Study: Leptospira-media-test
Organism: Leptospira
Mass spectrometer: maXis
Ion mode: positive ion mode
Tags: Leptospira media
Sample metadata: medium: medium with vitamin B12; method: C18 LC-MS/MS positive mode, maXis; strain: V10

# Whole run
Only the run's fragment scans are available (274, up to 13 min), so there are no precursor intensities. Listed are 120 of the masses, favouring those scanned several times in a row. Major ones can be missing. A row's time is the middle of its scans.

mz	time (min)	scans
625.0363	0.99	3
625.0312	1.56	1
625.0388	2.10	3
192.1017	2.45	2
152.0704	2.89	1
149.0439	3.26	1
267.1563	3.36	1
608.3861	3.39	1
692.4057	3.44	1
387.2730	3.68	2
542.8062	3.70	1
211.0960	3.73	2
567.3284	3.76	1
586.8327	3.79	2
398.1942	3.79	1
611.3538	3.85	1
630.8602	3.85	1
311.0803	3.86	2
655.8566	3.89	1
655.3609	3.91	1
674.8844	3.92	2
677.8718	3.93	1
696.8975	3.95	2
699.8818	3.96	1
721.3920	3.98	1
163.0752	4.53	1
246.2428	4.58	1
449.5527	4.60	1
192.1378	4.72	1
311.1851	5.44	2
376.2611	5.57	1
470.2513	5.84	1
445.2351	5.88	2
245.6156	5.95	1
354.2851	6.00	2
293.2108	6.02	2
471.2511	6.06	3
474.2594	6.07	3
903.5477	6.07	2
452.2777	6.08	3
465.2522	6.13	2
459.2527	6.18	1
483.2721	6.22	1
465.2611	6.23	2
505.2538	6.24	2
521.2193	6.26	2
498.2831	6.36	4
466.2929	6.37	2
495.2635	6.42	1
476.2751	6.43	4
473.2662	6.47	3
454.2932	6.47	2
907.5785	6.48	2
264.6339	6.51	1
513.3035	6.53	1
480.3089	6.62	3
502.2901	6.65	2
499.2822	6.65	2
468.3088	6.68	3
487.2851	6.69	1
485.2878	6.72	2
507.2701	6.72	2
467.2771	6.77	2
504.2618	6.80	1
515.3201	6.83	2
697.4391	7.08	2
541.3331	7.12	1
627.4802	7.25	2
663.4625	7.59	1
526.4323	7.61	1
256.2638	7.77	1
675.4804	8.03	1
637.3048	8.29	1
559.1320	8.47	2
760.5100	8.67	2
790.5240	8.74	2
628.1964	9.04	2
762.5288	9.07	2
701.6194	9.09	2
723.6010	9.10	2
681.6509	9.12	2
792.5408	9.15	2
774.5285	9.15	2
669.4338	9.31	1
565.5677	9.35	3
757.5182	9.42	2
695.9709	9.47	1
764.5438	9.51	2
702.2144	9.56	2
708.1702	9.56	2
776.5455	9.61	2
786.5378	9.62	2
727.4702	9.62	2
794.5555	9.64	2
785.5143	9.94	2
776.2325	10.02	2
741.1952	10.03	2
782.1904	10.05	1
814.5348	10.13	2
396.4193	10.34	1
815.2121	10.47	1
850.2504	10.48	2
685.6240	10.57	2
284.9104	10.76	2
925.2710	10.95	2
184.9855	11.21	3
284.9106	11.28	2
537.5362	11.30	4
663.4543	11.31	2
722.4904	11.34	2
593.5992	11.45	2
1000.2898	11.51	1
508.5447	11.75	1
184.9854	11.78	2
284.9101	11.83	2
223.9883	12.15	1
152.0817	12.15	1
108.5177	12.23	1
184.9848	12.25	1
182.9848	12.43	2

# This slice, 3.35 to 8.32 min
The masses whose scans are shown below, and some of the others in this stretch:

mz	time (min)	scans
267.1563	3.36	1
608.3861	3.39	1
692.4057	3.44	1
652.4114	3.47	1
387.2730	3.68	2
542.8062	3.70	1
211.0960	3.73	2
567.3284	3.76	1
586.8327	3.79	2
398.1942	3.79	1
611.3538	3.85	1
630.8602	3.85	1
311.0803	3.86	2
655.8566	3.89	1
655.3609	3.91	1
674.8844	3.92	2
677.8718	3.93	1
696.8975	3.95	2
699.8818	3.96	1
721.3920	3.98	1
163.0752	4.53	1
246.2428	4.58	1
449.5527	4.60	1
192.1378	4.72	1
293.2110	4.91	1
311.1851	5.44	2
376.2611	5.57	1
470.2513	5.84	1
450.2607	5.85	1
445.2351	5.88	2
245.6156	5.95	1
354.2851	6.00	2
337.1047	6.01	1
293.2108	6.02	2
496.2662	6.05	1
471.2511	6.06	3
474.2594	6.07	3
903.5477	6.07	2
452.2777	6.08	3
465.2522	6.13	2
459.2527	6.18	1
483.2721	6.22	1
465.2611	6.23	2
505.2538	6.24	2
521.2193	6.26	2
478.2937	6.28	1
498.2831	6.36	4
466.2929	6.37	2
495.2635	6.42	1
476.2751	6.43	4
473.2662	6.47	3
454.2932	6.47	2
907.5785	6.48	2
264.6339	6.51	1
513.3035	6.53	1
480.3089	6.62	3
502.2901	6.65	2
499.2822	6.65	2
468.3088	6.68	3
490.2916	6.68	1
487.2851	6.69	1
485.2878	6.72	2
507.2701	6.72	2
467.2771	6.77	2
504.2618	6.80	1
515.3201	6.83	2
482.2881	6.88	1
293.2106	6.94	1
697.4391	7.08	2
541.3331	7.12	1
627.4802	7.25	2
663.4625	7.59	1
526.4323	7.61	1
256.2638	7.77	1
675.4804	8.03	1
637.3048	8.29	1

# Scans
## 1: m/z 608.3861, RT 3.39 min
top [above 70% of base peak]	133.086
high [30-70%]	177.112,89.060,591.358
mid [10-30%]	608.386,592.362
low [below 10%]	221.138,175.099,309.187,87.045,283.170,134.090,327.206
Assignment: C26H54O14, [M+NH4]+: HO-PEG13-OH or an isomer (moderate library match). OCCOCCOCCOCCOCCOCCOCCOCCOCCOCCOCCOCCOCCO.
Peaks: m/z 89.060 C4H9O2+; m/z 133.086 C6H13O3+; m/z 177.112 C8H17O4+; m/z 221.138 C10H21O5+; m/z 608.386 C26H58NO14+ (precursor)

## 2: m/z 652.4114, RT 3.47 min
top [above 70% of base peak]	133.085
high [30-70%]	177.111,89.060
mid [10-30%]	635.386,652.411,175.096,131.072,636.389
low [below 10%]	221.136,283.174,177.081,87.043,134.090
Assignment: [M+NH4]+ of C28H58O15. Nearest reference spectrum HO-PEG14-OH, OCCOCCOCCOCCOCCOCCOCCOCCOCCOCCOCCOCCOCCOCCO; the fit is partial, so an isomer is as likely.
Peaks: m/z 87.043 C4H7O2+; m/z 89.060 C4H9O2+; m/z 131.072 C9H9N+•; m/z 133.085 C6H13O3+; m/z 175.096 C8H15O4+; m/z 177.111 C8H17O4+; m/z 635.386 C28H59O15+ (loss of NH3); m/z 652.411 C28H62NO15+ (precursor)

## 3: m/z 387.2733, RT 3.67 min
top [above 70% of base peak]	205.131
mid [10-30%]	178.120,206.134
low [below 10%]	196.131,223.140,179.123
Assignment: Composition C20H36N4NaO2+; not identified further. (p = 0.98).
Peaks: m/z 178.120 C9H17NNaO+; m/z 205.131 C10H18N2NaO+

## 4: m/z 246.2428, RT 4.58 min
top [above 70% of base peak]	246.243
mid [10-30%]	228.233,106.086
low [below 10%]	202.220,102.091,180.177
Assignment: Composition C14H32NO2+; not identified further. (p = 0.97).
Peaks: m/z 102.091 C5H12NO+; m/z 106.086 C4H12NO2+; m/z 228.233 C14H30NO+ (loss of H2O); m/z 246.243 C14H32NO2+ (precursor)
Structure candidates, most likely first: Myristic acid, CCCCCCCCCCCCCC(=O)O as [M+NH4]+: 0.22; 2-[decyl(2-hydroxyethyl)amino]ethanol, CCCCCCCCCCN(CCO)CCO as [M+H]+: 0.09; none of these: 0.69

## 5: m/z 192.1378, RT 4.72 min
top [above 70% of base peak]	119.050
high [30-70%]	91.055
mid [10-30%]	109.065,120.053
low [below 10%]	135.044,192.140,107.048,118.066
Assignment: Composition C12H18NO+; not identified further. (p = 1.00).
Peaks: m/z 107.048 C7H7O+ (loss of C5H11N); m/z 109.065 C7H9O+ (loss of C5H9N); m/z 118.066 C8H8N+ (loss of C4H10O); m/z 119.050 C8H7O+ (loss of C4H11N)

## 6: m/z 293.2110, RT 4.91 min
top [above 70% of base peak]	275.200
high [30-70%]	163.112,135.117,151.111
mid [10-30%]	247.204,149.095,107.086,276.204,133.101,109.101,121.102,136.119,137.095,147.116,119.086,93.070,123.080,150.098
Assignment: Composition C18H29O3+; not identified further. (p = 1.00).
Peaks: m/z 93.070 C7H9+; m/z 107.086 C8H11+; m/z 109.101 C8H13+; m/z 119.086 C9H11+; m/z 121.102 C9H13+; m/z 123.080 C8H11O+; m/z 133.101 C10H13+; m/z 135.117 C10H15+; m/z 137.095 C9H13O+; m/z 147.116 C11H15+; m/z 149.095 C10H13O+; m/z 151.111 C10H15O+; m/z 163.112 C11H15O+; m/z 247.204 C17H27O+ (loss of CH2O2); m/z 275.200 C18H27O2+ (loss of H2O)

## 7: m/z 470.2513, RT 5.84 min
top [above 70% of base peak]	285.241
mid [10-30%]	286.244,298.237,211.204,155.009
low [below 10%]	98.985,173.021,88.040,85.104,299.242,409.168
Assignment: Likely the lipid LPS 14:0 (C20H40NO9P, [M+H]+). (p = 0.73).
Peaks: m/z 88.040 C3H6NO2+; m/z 98.985 H4O4P+; m/z 155.009 C3H8O5P+; m/z 173.021 C3H10O6P+; m/z 211.204 C14H27O+; m/z 285.241 C17H33O3+; m/z 298.237 C17H32NO3+

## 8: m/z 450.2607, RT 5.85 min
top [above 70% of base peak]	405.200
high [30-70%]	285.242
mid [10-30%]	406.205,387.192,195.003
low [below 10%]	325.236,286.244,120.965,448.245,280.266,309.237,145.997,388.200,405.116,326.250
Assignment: Precursor loses C2H7N to 405.200. Candidate ion formulas, none certain: C23H36N3O6+ 0.18. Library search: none.

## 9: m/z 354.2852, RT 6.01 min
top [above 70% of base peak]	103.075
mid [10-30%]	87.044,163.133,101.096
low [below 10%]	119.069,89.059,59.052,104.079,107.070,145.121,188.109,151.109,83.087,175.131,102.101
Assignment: Ion C17H40NO6+, likely [M+NH4]+ of C17H36O6; structure open. (p = 0.92). Likely class: Organooxygen compounds.
Peaks: m/z 87.044 C4H7O2+; m/z 89.059 C4H9O2+; m/z 101.096 C6H13O+; m/z 103.075 C5H11O2+; m/z 107.070 C4H11O3+; m/z 119.069 C5H11O3+; m/z 163.133 C8H19O3+
Structure candidates for C17H36O6 [M+NH4]+, most likely first: CCCCOCCOCCOCOCCOCCOCCCC: 0.42; none of these: 0.58

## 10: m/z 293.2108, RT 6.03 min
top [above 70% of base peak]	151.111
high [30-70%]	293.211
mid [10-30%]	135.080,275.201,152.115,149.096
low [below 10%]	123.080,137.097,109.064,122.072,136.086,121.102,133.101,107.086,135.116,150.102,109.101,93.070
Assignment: Formula only (level 4): ion C18H29O3+; adduct uncertain.
Peaks: m/z 109.064 C7H9O+; m/z 121.102 C9H13+; m/z 123.080 C8H11O+; m/z 133.101 C10H13+; m/z 135.080 C9H11O+; m/z 137.097 C9H13O+; m/z 149.096 C10H13O+; m/z 151.111 C10H15O+; m/z 275.201 C18H27O2+ (loss of H2O); m/z 293.211 C18H29O3+ (precursor)

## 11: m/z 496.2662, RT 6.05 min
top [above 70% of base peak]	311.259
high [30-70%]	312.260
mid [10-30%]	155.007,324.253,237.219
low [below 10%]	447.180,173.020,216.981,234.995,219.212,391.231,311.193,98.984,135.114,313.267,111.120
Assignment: A weak lead: LPS 16:1, C22H42NO9P, [M+H]+. (p = 0.64).
Peaks: m/z 98.984 H4O4P+; m/z 173.020 C3H10O6P+; m/z 237.219 C16H29O+; m/z 311.259 C19H35O3+; m/z 324.253 C19H34NO3+

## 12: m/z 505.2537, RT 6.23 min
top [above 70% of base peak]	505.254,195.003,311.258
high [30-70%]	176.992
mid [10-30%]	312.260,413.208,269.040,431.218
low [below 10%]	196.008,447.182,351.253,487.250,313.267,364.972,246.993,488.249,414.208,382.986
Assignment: Lipid LPG 16:1 (C22H43O9P, [M+Na]+); chains and positions are not fixed. (p = 0.95).
Peaks: m/z 176.992 C3H7NaO5P+; m/z 195.003 C3H9NaO6P+; m/z 269.040 C6H15NaO8P+; m/z 311.258 C19H35O3+; m/z 351.253 C21H35O4+; m/z 413.208 C21H34O6P+; m/z 505.254 C22H43NaO9P+ (precursor)

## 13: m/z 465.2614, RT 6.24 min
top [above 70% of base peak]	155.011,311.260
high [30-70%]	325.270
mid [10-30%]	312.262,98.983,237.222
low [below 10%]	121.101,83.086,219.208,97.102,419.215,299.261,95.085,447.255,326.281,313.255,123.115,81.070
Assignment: Tentative composition C22H42O8P+. This scan alone may not settle the call.

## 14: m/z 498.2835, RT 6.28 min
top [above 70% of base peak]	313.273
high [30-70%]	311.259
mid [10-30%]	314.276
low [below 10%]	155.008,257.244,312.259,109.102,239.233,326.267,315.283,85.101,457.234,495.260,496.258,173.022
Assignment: Composition C22H45NO9P+; not identified further. (p = 0.99).
Peaks: m/z 109.102 C8H13+; m/z 311.259 C19H35O3+; m/z 313.273 C19H37O3+

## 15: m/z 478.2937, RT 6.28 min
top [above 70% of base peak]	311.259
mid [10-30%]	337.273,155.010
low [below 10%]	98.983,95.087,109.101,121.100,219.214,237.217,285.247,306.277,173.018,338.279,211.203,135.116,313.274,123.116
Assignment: Composition C23H45NO7P+; not identified further. (p = 0.99).
Peaks: m/z 98.983 H4O4P+; m/z 109.101 C8H13+; m/z 121.100 C9H13+; m/z 135.116 C10H15+; m/z 155.010 C3H8O5P+; m/z 311.259 C19H35O3+; m/z 337.273 C21H37O3+

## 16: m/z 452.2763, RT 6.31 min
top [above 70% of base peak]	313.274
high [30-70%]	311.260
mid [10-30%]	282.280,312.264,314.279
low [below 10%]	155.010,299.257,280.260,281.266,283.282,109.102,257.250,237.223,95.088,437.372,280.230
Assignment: Lipid: LPE 16:1 (C21H42NO7P, [M+H]+). The chain is known only by its carbons and double bonds.
Peaks: m/z 109.102 C8H13+; m/z 155.010 C3H8O5P+; m/z 282.280 C18H36NO+; m/z 299.257 C18H35O3+; m/z 313.274 C19H37O3+

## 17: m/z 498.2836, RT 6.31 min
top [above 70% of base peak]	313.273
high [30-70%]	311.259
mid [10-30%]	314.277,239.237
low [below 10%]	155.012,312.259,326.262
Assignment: Composition C22H45NO9P+; not identified further. (p = 0.99).
Peaks: m/z 239.237 C16H31O+; m/z 311.259 C19H35O3+; m/z 313.273 C19H37O3+

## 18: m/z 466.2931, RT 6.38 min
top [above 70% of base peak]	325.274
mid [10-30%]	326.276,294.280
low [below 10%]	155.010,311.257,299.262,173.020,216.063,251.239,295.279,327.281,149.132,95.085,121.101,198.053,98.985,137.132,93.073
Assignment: lysophosphatidylethanolamine; LPE 17:1; C22H44NO7P; [M+H]+.
Peaks: m/z 155.010 C3H8O5P+; m/z 294.280 C19H36NO+; m/z 325.274 C20H37O3+

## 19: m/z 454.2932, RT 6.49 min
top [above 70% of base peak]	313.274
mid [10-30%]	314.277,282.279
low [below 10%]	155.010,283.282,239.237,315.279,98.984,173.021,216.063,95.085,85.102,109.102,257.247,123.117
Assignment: Level 3: LPE 16:0 | C21H44NO7P | [M+H]+.
Peaks: m/z 282.279 C18H36NO+; m/z 313.274 C19H37O3+

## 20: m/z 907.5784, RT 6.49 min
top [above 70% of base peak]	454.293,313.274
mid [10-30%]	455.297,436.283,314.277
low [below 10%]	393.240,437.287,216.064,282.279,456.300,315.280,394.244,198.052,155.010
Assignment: Comes out with scan 19, and together they fit one molecule, C21H44NO7P, as [M+H]+ there and [2M+H]+ here. So this ion is probably C42H89N2O14P2+.
Peaks: m/z 216.064 C5H15NO6P+; m/z 282.279 C18H36NO+; m/z 313.274 C19H37O3+

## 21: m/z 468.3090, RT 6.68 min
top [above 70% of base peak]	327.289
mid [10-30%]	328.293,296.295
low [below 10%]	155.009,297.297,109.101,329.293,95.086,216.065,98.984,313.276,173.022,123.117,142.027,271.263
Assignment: lysophosphatidylethanolamine; LPE 17:0; C22H46NO7P; [M+H]+. Branching and the place of the chain on the backbone are not determined.
Peaks: m/z 155.009 C3H8O5P+; m/z 296.295 C19H38NO+; m/z 327.289 C20H39O3+

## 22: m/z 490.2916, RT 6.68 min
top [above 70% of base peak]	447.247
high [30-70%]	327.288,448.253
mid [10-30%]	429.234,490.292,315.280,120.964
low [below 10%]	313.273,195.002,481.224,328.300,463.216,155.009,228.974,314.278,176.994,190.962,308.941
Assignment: Elutes with scan 21, and the two masses fit one molecule, C22H46NO7P, as [M+H]+ there and [M+Na]+ here. A weak lead: LPE 17:0, C22H46NO7P, [M+Na]+. (p = 0.51).
Peaks: m/z 195.002 C3H9NaO6P+; m/z 313.273 C19H37O3+; m/z 327.288 C20H39O3+; m/z 429.234 C20H39NaO6P+ (loss of C2H7NO); m/z 447.247 C20H41NaO7P+ (loss of C2H5N); m/z 490.292 C22H46NNaO7P+ (precursor)

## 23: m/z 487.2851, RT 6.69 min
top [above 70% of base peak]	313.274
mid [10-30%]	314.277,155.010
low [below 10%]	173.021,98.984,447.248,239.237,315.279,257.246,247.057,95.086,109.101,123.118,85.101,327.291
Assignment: Likely the lipid LPG 16:0 (C22H45O9P, [M+H]+). What was isolated is the M+2 isotope of that ion. (p = 0.72)

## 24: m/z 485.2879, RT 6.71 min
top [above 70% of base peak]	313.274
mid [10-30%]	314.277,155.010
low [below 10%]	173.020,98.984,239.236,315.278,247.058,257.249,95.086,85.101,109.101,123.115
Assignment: LPG 16:0, C22H45O9P, [M+H]+ (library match). The spectrum gives chain length, not branching or attachment site.
Peaks: m/z 109.101 C8H13+; m/z 155.010 C3H8O5P+; m/z 173.020 C3H10O6P+; m/z 239.236 C16H31O+; m/z 247.058 C6H16O8P+; m/z 313.274 C19H37O3+

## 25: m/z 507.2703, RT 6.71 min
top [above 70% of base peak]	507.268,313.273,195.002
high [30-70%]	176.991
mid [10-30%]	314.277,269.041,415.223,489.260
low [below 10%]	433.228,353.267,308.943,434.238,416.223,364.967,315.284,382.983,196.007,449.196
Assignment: Elutes with scan 24, and together they fit one molecule, C22H45O9P, as [M+H]+ there and [M+Na]+ here. Lipid LPG 16:0 (C22H45O9P, [M+Na]+); chains and positions are not fixed. (p = 0.90).
Peaks: m/z 176.991 C3H7NaO5P+; m/z 195.002 C3H9NaO6P+; m/z 313.273 C19H37O3+; m/z 489.260 C22H43NaO8P+ (loss of H2O); m/z 507.268 C22H45NaO9P+ (precursor)

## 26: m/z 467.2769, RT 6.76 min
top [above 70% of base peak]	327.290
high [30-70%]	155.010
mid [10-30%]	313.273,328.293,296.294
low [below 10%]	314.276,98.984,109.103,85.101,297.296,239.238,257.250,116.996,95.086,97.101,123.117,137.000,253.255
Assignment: A weak lead: LPG 16:0, C22H45O9P, [M+H-H2O]+. (p = 0.59).
Peaks: m/z 98.984 H4O4P+; m/z 155.010 C3H8O5P+; m/z 313.273 C19H37O3+; m/z 327.290 C20H39O3+

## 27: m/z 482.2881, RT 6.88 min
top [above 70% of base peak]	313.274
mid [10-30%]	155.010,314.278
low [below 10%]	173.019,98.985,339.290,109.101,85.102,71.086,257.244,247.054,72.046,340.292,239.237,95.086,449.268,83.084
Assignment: Composition C22H45NO8P+; not identified further. (p = 0.91).
Peaks: m/z 98.985 H4O4P+; m/z 155.010 C3H8O5P+; m/z 313.274 C19H37O3+

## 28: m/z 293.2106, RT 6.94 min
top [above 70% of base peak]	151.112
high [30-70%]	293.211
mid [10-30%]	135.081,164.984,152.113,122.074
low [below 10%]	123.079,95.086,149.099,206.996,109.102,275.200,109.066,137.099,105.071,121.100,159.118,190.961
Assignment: Candidate ion formulas, none certain: C18H29O3+ 0.75. Assuming C18H29O3+: assigned ions: 275.200 C18H27O2+, 151.112 C10H15O+, 109.102 C8H13+, 109.066 C7H9O+, 105.071 C8H9+. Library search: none.

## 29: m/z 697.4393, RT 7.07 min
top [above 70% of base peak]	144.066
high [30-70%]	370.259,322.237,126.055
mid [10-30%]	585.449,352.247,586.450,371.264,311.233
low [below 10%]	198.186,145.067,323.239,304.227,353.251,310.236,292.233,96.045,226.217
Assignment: Low-mass fragments fit 144.066 C6H10NO3+, 126.055 C6H8NO2+. No formula scored well. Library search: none.

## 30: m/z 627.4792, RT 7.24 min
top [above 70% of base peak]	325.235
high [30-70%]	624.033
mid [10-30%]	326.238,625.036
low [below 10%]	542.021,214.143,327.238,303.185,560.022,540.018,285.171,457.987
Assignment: Composition C34H68NaO8+; not identified further. (p = 0.93)

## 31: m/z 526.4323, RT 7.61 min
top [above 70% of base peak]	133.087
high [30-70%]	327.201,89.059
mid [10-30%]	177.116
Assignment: Tentative composition C27H60NO8+. The call may need more than this one scan.

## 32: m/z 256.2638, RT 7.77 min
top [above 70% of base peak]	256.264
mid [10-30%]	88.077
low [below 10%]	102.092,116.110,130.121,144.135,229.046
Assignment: Composition C16H34NO+; not identified further. This scan alone may not settle the call.

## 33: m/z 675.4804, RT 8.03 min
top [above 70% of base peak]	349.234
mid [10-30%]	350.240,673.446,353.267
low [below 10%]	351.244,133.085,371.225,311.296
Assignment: Tentative composition C38H68NaO8+. (p = 0.64).
Peaks: m/z 349.234 C19H34NaO4+

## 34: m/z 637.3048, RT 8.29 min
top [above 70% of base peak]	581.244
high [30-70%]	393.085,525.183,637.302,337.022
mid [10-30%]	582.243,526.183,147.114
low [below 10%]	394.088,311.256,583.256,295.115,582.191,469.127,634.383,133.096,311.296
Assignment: Tentative composition C33H51O8P2+. (p = 0.58).
Peaks: m/z 311.256 C19H35O3+; m/z 311.296 C20H39O2+; m/z 337.022 C11H15O8P2+; m/z 393.085 C15H23O8P2+; m/z 581.244 C29H43O8P2+ (loss of C4H8); m/z 583.256 C29H45O8P2+ (loss of C4H6); m/z 637.302 C33H51O8P2+ (precursor)
Structure candidates for C33H50O8P2 [M+H]+, most likely first: CC(C)(C)c1ccc(OP2(=O)OCC3(CO2)COP(=O)(Oc2ccc(C(C)(C)C)cc2C(C)(C)C)OC3)c(C(C)(C)C)c1: 0.47; none of these: 0.53

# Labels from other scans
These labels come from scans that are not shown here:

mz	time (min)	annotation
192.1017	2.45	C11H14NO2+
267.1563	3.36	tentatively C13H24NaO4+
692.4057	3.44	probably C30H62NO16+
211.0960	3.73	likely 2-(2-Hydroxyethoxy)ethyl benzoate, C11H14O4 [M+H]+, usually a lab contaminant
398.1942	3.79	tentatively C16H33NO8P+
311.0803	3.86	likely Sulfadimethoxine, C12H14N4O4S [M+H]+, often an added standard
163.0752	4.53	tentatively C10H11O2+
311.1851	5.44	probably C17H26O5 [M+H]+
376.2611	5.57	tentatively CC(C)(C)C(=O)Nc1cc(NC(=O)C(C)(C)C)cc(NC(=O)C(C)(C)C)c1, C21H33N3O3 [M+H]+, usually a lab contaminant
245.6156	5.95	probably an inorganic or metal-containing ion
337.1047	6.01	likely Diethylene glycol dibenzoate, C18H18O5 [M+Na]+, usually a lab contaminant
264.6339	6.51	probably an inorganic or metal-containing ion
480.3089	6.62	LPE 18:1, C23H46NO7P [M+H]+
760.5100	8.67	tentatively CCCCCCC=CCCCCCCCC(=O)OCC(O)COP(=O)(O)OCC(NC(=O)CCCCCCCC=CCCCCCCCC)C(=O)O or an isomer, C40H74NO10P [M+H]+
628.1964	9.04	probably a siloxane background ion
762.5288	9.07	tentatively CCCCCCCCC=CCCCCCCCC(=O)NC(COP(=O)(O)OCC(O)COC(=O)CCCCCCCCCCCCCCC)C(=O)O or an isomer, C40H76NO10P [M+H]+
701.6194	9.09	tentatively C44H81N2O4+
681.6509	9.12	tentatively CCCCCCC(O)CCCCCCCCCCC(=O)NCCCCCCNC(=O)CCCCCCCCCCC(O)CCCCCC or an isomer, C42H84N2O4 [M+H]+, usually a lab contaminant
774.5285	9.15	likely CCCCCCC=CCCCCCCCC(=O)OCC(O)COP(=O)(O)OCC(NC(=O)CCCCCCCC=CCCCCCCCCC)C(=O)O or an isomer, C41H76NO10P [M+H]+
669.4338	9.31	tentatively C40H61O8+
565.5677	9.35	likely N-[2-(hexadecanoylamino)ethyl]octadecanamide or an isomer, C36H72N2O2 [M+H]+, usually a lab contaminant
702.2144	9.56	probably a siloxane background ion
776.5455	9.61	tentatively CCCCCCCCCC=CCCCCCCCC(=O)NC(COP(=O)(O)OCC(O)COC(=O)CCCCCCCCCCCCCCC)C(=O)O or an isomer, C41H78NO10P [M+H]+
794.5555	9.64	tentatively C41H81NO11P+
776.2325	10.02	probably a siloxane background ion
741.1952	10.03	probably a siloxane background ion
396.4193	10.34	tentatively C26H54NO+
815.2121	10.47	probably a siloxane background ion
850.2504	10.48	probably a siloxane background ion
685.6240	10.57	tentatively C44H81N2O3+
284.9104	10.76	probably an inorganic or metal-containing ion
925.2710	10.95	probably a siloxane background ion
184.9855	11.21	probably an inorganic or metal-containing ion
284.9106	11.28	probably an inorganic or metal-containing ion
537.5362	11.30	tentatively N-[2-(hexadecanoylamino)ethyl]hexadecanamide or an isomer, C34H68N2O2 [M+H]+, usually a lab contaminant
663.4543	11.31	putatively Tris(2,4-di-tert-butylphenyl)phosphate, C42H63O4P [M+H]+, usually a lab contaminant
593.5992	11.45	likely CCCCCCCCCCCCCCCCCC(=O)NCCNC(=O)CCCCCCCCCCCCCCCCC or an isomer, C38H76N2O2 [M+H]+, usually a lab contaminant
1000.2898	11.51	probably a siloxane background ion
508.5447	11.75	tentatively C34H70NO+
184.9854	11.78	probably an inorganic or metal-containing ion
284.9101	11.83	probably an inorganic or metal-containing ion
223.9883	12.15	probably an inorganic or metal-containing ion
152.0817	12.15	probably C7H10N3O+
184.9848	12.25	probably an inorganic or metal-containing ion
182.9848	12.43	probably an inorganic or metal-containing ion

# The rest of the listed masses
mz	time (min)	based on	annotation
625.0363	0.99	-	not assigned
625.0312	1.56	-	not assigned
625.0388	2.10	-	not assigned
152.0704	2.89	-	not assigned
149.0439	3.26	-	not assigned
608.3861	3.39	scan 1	tentatively HO-PEG13-OH or an isomer, C26H54O14 [M+NH4]+, usually a lab contaminant
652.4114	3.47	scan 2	tentatively HO-PEG14-OH or an isomer, C28H58O15 [M+NH4]+, usually a lab contaminant
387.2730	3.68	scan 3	C20H36N4NaO2+
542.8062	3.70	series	likely a PEG-type polymer or detergent, in a series 44.026 Da apart in neutral mass
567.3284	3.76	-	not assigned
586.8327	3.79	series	likely a PEG-type polymer or detergent, in a series 44.026 Da apart in neutral mass
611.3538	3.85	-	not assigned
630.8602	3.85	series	likely a PEG-type polymer or detergent, in a series 44.026 Da apart in neutral mass
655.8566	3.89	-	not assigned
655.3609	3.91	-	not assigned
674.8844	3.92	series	likely a PEG-type polymer or detergent, in a series 44.026 Da apart in neutral mass
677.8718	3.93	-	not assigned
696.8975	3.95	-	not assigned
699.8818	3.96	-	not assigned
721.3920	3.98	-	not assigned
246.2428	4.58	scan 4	C14H32NO2+
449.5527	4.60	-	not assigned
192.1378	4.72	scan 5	C12H18NO+
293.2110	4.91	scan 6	C18H29O3+
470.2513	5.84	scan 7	likely LPS 14:0, C20H40NO9P [M+H]+
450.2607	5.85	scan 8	not assigned
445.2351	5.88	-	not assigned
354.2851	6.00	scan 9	probably C17H36O6 [M+NH4]+
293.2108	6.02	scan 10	C18H29O3+
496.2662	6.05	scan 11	tentatively LPS 16:1, C22H42NO9P [M+H]+
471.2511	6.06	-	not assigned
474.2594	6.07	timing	probably [M+Na]+ of the molecule that gives 452.2777 (LPE 16:1)
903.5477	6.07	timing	probably [2M+H]+ of the molecule that gives 452.2777 (LPE 16:1)
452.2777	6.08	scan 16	LPE 16:1, C21H42NO7P [M+H]+
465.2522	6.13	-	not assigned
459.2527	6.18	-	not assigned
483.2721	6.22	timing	probably [M+H]+ of the molecule that gives 505.2538 (LPG 16:1)
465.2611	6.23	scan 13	tentatively C22H42O8P+
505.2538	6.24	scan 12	LPG 16:1, C22H43O9P [M+Na]+
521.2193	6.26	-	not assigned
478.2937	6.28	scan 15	C23H45NO7P+
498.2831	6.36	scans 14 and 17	C22H45NO9P+
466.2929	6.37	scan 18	LPE 17:1, C22H44NO7P [M+H]+
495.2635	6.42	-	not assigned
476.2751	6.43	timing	probably [M+Na]+ of the molecule that gives 454.2932 (LPE 16:0)
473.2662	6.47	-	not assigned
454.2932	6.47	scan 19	LPE 16:0, C21H44NO7P [M+H]+
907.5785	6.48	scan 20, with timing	probably [2M+H]+ of the molecule that gives 454.2932 (LPE 16:0)
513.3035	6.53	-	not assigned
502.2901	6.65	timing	probably [M+Na]+ of the molecule that gives 480.3089 (LPE 18:1)
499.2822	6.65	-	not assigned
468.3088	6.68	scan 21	LPE 17:0, C22H46NO7P [M+H]+
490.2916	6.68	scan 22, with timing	probably [M+Na]+ of the molecule that gives 468.3088 (LPE 17:0)
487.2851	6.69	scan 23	perhaps an isotope peak of C22H46O9P+
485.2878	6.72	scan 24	putatively LPG 16:0, C22H45O9P [M+H]+
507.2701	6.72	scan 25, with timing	probably [M+Na]+ of the molecule that gives 485.2878 (putatively LPG 16:0)
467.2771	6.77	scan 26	tentatively LPG 16:0, C22H45O9P [M+H-H2O]+
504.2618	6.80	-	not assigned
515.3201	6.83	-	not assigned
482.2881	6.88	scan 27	C22H45NO8P+
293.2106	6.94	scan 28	not assigned
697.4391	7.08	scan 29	not assigned
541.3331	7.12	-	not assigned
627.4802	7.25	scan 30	C34H68NaO8+
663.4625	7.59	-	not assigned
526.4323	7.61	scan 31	tentatively C27H60NO8+
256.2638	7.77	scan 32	probably C16H34NO+
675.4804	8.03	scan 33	tentatively C38H68NaO8+
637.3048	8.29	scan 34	tentatively C33H51O8P2+
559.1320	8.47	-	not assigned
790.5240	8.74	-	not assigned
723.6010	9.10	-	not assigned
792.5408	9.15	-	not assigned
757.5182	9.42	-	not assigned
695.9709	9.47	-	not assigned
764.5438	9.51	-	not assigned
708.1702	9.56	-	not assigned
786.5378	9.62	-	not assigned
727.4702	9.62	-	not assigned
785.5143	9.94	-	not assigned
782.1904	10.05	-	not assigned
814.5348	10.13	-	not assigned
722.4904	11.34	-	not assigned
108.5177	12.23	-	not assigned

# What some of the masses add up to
- At 6.08 min, 3 masses probably come from one molecule, LPE 16:1 (C21H42NO7P): 452.2777 [M+H]+, 474.2594 [M+Na]+ and 903.5477 [2M+H]+.
- At 6.24 min, 2 masses probably come from one molecule, LPG 16:1 (C22H43O9P): 505.2538 [M+Na]+ and 483.2721 [M+H]+.
- At 6.47 min, 3 masses probably come from one molecule, LPE 16:0 (C21H44NO7P): 454.2932 [M+H]+, 476.2751 [M+Na]+ and 907.5785 [2M+H]+.
- At 6.62 min, 2 masses probably come from one molecule, LPE 18:1 (C23H46NO7P): 480.3089 [M+H]+ and 502.2901 [M+Na]+.
- At 6.68 min, 2 masses probably come from one molecule, LPE 17:0 (C22H46NO7P): 468.3088 [M+H]+ and 490.2916 [M+Na]+.
- At 6.72 min, 2 masses probably come from one molecule, putatively LPG 16:0 (C22H45O9P): 485.2878 [M+H]+ and 507.2701 [M+Na]+.